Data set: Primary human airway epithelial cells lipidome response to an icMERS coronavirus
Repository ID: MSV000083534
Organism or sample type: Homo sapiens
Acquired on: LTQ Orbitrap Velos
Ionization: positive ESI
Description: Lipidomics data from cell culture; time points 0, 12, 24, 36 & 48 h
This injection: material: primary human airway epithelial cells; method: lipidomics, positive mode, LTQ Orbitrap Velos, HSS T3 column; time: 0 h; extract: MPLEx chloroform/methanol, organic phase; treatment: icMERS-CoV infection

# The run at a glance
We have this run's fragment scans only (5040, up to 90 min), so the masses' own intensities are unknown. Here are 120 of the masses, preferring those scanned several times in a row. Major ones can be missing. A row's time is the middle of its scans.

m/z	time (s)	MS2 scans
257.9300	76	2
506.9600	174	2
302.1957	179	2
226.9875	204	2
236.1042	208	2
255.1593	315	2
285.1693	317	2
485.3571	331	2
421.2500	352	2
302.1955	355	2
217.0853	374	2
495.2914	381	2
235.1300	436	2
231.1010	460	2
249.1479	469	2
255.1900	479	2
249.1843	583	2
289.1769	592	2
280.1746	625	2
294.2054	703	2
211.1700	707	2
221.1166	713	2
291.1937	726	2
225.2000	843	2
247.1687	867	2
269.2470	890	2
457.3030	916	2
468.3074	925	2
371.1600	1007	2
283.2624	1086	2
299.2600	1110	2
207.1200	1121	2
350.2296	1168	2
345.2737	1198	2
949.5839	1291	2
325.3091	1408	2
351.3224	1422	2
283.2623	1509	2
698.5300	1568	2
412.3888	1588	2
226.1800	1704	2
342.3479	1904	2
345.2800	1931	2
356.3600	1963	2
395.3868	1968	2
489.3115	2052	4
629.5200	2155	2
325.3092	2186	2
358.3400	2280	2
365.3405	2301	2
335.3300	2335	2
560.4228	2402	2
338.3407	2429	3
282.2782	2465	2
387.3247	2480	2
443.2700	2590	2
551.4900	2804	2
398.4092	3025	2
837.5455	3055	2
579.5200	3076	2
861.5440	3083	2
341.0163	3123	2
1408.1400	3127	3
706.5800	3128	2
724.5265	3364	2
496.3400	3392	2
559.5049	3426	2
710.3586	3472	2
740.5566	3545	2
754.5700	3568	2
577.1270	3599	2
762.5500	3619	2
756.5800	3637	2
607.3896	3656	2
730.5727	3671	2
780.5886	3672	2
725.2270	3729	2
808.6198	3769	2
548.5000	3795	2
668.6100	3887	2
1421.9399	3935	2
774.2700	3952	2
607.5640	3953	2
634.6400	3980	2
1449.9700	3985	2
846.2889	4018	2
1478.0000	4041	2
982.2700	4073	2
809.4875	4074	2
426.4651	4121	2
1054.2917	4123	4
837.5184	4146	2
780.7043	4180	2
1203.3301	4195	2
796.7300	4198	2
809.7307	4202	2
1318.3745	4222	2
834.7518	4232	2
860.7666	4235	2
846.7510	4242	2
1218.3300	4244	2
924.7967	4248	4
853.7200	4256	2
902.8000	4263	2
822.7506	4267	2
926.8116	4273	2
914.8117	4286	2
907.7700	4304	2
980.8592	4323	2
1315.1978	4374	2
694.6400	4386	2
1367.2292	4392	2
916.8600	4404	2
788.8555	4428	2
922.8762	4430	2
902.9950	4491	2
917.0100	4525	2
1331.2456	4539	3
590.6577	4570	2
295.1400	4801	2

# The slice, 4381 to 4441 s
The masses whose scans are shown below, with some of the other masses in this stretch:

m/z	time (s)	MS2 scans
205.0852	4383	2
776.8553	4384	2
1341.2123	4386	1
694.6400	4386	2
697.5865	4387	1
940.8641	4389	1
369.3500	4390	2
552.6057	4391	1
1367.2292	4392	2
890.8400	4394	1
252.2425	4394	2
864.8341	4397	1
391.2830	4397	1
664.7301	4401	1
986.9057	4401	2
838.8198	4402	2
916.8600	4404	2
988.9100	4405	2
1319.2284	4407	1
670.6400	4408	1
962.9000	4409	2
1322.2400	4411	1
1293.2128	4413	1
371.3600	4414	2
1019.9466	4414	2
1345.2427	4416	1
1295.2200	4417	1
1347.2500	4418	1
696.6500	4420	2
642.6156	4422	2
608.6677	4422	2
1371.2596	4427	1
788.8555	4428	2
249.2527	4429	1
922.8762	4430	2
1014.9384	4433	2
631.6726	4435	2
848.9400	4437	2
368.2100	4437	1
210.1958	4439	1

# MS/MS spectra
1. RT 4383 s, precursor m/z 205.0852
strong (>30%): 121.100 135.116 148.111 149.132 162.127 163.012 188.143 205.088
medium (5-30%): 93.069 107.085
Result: Ion formula probably C12H13O3+. This spectrum alone may not be enough to confirm it.

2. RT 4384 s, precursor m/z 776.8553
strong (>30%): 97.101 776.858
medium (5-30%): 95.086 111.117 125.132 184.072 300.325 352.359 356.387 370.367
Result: By mass alone: 125.132 C9H17+, 111.117 C8H15+, 97.101 C7H13+, 95.086 C7H11+.

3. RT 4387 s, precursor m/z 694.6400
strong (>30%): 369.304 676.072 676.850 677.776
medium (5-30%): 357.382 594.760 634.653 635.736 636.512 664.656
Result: Reads as inorganic or metal-containing ion. Estimated probability 0.65.

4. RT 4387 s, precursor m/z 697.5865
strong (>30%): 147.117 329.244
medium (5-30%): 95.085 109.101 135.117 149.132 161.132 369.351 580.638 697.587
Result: Tentatively the lipid CE 20:3 (C47H78O2, [M+Na]+). Estimated probability 0.52.
Assigned peaks:
- m/z 95.085 C7H11+
- m/z 109.101 C8H13+
- m/z 135.117 C10H15+
- m/z 147.117 C11H15+
- m/z 149.132 C11H17+
- m/z 161.132 C12H17+
- m/z 329.244 C20H34NaO2+
- m/z 369.351 C27H45+
- m/z 697.587 C47H78NaO2+ precursor

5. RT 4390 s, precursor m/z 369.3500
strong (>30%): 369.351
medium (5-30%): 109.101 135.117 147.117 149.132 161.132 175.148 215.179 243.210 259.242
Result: The ion is C27H45+. Estimated probability 1.00. Likely class: Steroids and steroid derivatives.
Assigned peaks:
- m/z 109.101 C8H13+
- m/z 135.117 C10H15+
- m/z 147.117 C11H15+
- m/z 149.132 C11H17+
- m/z 161.132 C12H17+
- m/z 175.148 C13H19+
- m/z 215.179 C16H23+
- m/z 243.210 C18H27+
- m/z 259.242 C19H31+
- m/z 369.351 C27H45+ precursor

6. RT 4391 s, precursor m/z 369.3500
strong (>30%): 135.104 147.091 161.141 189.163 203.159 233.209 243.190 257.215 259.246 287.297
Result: The ion is C27H45+. A better scan would help confirm this. Much of the strong signal is not assigned to this ion.

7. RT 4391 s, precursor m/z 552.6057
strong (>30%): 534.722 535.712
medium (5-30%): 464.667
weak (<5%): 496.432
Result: Ion formula probably C37H78NO+.

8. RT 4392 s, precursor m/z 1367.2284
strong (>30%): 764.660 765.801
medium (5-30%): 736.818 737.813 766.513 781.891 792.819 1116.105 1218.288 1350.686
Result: Ion formula probably C94H160NO4+. This ion alone may not settle the call. Much of the strong signal is not assigned to this ion.

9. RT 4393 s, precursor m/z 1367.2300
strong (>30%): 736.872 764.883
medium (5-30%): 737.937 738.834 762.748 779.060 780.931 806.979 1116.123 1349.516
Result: Ion formula probably C94H160NO4+. This ion alone may not settle the call. Much of the strong signal is not assigned to this ion.

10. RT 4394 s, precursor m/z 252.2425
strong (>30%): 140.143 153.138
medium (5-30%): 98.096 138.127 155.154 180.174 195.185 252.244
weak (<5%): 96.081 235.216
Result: C15H30N3+; most likely C15H29N3 as [M+H]+. No structure assigned. Estimated probability 0.98.
Assigned peaks:
- m/z 98.096 C6H12N+
- m/z 138.127 C9H16N+
- m/z 140.143 C9H18N+
- m/z 153.138 C9H17N2+ (C6H13N lost)
- m/z 155.154 C9H19N2+ (C6H11N lost)
- m/z 180.174 C12H22N+ (C3H8N2 lost)
- m/z 195.185 C12H23N2+ (C3H7N lost)
- m/z 252.244 C15H30N3+ precursor

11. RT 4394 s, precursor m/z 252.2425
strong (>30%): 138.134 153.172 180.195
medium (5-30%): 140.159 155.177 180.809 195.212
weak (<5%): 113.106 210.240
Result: The ion is C15H30N3+. A better scan would help confirm this. Much of the strong signal is not assigned to this ion.

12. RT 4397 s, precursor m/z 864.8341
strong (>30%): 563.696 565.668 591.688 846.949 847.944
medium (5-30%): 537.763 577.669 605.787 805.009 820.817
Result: Ion formula probably C55H110NO5+. A better scan would help confirm this.

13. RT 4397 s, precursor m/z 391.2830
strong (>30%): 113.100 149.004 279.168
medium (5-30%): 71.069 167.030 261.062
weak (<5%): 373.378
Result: Ion formula probably C24H39O4+. A better scan would help confirm this. Much of the strong signal is not assigned to this ion.

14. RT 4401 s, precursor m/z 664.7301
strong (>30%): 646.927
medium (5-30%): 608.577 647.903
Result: Reads as inorganic or metal-containing ion. A better scan would help confirm this. Estimated probability 0.78.

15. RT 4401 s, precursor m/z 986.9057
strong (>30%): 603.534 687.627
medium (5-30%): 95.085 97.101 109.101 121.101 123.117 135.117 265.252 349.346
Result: triacylglycerol; TG 60:3; C63H116O6; [M+NH4]+.
Assigned peaks:
- m/z 95.085 C7H11+
- m/z 97.101 C7H13+
- m/z 109.101 C8H13+
- m/z 121.101 C9H13+
- m/z 123.117 C9H15+
- m/z 135.117 C10H15+
- m/z 265.252 C18H33O+
- m/z 349.346 C24H45O+
- m/z 603.534 C39H71O4+
- m/z 687.627 C45H83O4+

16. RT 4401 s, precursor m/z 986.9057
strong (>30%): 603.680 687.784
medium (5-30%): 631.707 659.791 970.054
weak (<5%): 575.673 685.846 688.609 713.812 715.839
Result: Ion formula probably C63H120NO6+.

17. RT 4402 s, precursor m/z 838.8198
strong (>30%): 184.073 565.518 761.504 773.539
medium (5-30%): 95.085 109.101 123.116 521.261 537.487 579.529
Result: By mass alone: 123.116 C9H15+, 109.101 C8H13+, 95.085 C7H11+.

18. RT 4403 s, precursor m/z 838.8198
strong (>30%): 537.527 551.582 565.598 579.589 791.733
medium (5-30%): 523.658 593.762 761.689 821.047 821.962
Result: Ion formula probably C53H108NO5+. A better scan would help confirm this.

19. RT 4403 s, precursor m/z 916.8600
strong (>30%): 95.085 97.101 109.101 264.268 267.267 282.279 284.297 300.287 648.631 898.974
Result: By mass alone: 109.101 C8H13+, 97.101 C7H13+, 95.085 C7H11+.

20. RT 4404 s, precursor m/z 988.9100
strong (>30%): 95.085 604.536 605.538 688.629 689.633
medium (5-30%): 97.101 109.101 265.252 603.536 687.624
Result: Ion formula probably C63H120NO6+. What was isolated is the M+2 isotope of that ion. Estimated probability 0.50.

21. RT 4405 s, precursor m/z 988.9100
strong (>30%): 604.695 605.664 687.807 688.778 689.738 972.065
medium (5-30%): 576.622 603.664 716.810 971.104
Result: Ion formula probably C63H120NO6+. What was isolated is the M+2 isotope of that ion.

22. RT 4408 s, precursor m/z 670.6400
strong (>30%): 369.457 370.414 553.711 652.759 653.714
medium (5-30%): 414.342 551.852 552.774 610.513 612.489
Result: Reads as inorganic or metal-containing ion. Estimated probability 0.65.

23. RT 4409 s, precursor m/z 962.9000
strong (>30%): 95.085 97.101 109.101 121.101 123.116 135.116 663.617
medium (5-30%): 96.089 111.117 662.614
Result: Ion formula probably C61H118NO6+. What was isolated is the M+2 isotope of that ion. Estimated probability 0.57.

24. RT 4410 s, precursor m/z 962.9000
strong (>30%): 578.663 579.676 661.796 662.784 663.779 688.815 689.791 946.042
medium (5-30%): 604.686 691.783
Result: Ion formula probably C61H118NO6+. What was isolated is the M+2 isotope of that ion.

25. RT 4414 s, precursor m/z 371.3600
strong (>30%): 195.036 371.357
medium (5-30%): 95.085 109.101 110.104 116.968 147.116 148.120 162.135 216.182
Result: By mass alone: 147.116 C11H15+, 109.101 C8H13+, 95.085 C7H11+.

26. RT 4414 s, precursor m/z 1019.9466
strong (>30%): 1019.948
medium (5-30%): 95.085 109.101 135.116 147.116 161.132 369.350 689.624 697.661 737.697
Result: By mass alone: 161.132 C12H17+, 147.116 C11H15+, 135.116 C10H15+, 109.101 C8H13+, 95.085 C7H11+.

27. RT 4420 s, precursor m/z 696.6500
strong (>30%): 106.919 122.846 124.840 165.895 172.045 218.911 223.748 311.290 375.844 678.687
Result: Reads as inorganic or metal-containing ion. Estimated probability 0.65.

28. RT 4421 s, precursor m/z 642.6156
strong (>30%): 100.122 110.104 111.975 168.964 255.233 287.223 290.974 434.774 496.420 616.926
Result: Ion formula probably C43H80NO2+.

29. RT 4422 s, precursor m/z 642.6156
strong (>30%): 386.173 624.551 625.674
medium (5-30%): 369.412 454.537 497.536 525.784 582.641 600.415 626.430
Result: Ion formula probably C43H80NO2+.

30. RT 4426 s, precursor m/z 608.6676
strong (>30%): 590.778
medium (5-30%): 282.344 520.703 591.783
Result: Ion formula probably C41H86NO+.

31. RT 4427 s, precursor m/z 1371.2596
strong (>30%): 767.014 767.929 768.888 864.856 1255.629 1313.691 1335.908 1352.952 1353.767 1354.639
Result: Ion formula probably C94H164NO4+. This ion alone may not settle the call.

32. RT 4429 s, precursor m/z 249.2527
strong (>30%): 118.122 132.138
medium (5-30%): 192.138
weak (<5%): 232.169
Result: By mass alone: 132.138 C7H18NO+, 118.122 C6H16NO+.

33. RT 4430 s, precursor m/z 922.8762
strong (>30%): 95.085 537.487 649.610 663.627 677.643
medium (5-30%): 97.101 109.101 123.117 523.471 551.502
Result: [M+NH4]+ of TG 55:0, C58H112O6 (rule-based lipid annotation).
Assigned peaks:
- m/z 95.085 C7H11+
- m/z 97.101 C7H13+
- m/z 109.101 C8H13+
- m/z 123.117 C9H15+
- m/z 523.471 C33H63O4+
- m/z 537.487 C34H65O4+
- m/z 551.502 C35H67O4+
- m/z 649.610 C42H81O4+
- m/z 663.627 C43H83O4+
- m/z 677.643 C44H85O4+

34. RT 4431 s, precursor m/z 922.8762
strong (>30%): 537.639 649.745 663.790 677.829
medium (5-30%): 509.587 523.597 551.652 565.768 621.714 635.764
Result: Ion formula probably C58H116NO6+.

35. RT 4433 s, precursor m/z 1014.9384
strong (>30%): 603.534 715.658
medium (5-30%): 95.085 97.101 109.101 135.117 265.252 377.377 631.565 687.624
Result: triacylglycerol; TG 62:3; C65H120O6; [M+NH4]+. Sum composition; the individual chains are not resolved.
Assigned peaks:
- m/z 95.085 C7H11+
- m/z 97.101 C7H13+
- m/z 109.101 C8H13+
- m/z 135.117 C10H15+
- m/z 265.252 C18H33O+
- m/z 377.377 C26H49O+
- m/z 603.534 C39H71O4+
- m/z 631.565 C41H75O4+
- m/z 715.658 C47H87O4+

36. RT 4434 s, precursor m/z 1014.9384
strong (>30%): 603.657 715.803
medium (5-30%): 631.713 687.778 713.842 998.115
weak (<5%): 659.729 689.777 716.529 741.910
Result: C65H124NO6+; most likely C65H120O6 as [M+NH4]+. No structure assigned. Estimated probability 0.73.
Assigned peaks:
- m/z 631.713 C45H91+
- m/z 715.803 C51H103+

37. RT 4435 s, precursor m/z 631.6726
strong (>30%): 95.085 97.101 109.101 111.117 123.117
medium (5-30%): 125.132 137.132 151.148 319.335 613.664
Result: C44H87O+; most likely C44H86O as [M+H]+. No structure assigned. Estimated probability 0.80.
Assigned peaks:
- m/z 95.085 C7H11+
- m/z 97.101 C7H13+
- m/z 109.101 C8H13+
- m/z 111.117 C8H15+
- m/z 123.117 C9H15+
- m/z 125.132 C9H17+
- m/z 137.132 C10H17+
- m/z 151.148 C11H19+
- m/z 319.335 C23H43+
- m/z 613.664 C44H85+ (H2O lost)
Chance of each structure for C44H86O [M+H]+:
- CCCCCCCCC=CCCCCCCCCCCCCC(O)CCCCCCCCCCCC=CCCCCCCCC (in silico) 0.08
- CCCCCCCCC=CCCCCCCCCCCCCCC(=O)CCCCCCCCCCCCCCCCCCCC (in silico) 0.03
- none of these 0.89

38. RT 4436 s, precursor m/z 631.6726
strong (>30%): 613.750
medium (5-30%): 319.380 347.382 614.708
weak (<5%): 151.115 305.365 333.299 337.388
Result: The ion is C44H87O+. A better scan would help confirm this. Much of the strong signal is not assigned to this ion.

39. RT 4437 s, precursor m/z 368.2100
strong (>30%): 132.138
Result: By mass alone: 132.138 C7H18NO+.

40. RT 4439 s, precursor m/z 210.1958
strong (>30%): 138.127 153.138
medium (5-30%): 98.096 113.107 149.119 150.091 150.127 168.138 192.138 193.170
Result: C12H24N3+; most likely C12H23N3 as [M+H]+. No structure assigned. Estimated probability 0.85.
Assigned peaks:
- m/z 98.096 C6H12N+
- m/z 113.107 C6H13N2+ (C6H11N lost)
- m/z 138.127 C9H16N+ (C3H8N2 lost)
- m/z 150.127 C10H16N+ (C2H8N2 lost)
- m/z 153.138 C9H17N2+ (C3H7N lost)
- m/z 193.170 C12H21N2+ (NH3 lost)

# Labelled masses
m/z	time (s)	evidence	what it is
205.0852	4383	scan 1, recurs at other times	tentatively C12H13O3+ (perhaps background, or a peak's tail)
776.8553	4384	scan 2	not assigned
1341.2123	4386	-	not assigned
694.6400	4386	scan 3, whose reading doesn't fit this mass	not assigned
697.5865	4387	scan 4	tentatively CE 20:3, C47H78O2 [M+Na]+
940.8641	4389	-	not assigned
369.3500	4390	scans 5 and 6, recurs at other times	C27H45+ (perhaps background, or a peak's tail)
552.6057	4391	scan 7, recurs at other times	tentatively C37H78NO+ (perhaps background, or a peak's tail)
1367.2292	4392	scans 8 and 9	tentatively C94H160NO4+ (the spectrum may be mixed)
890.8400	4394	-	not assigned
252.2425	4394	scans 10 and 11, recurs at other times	probably C15H29N3 [M+H]+ (perhaps background, or a peak's tail)
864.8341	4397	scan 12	tentatively C55H110NO5+
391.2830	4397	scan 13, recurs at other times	tentatively C24H39O4+ (the spectrum may be mixed) (perhaps background, or a peak's tail)
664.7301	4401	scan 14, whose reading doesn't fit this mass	not assigned
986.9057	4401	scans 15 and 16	TG 60:3, C63H116O6 [M+NH4]+
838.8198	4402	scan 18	tentatively C53H108NO5+
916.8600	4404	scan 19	not assigned
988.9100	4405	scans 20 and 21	perhaps an isotope peak of C63H120NO6+
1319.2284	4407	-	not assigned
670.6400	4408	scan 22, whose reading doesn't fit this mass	not assigned
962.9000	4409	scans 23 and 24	perhaps an isotope peak of C61H118NO6+
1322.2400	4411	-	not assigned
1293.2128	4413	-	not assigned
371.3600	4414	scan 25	not assigned
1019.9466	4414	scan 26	not assigned
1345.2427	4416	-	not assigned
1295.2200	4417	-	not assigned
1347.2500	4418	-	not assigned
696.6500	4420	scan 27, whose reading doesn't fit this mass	not assigned
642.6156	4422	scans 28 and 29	tentatively C43H80NO2+
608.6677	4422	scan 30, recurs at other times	tentatively C41H86NO+ (perhaps background, or a peak's tail)
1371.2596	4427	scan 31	tentatively C94H164NO4+
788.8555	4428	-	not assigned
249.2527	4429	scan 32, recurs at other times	not assigned (perhaps background, or a peak's tail)
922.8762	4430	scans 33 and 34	TG 55:0, C58H112O6 [M+NH4]+
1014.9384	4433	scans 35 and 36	TG 62:3, C65H120O6 [M+NH4]+
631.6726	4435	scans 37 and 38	probably C44H86O [M+H]+
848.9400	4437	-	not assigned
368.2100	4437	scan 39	not assigned
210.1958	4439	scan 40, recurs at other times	probably C12H23N3 [M+H]+ (perhaps background, or a peak's tail)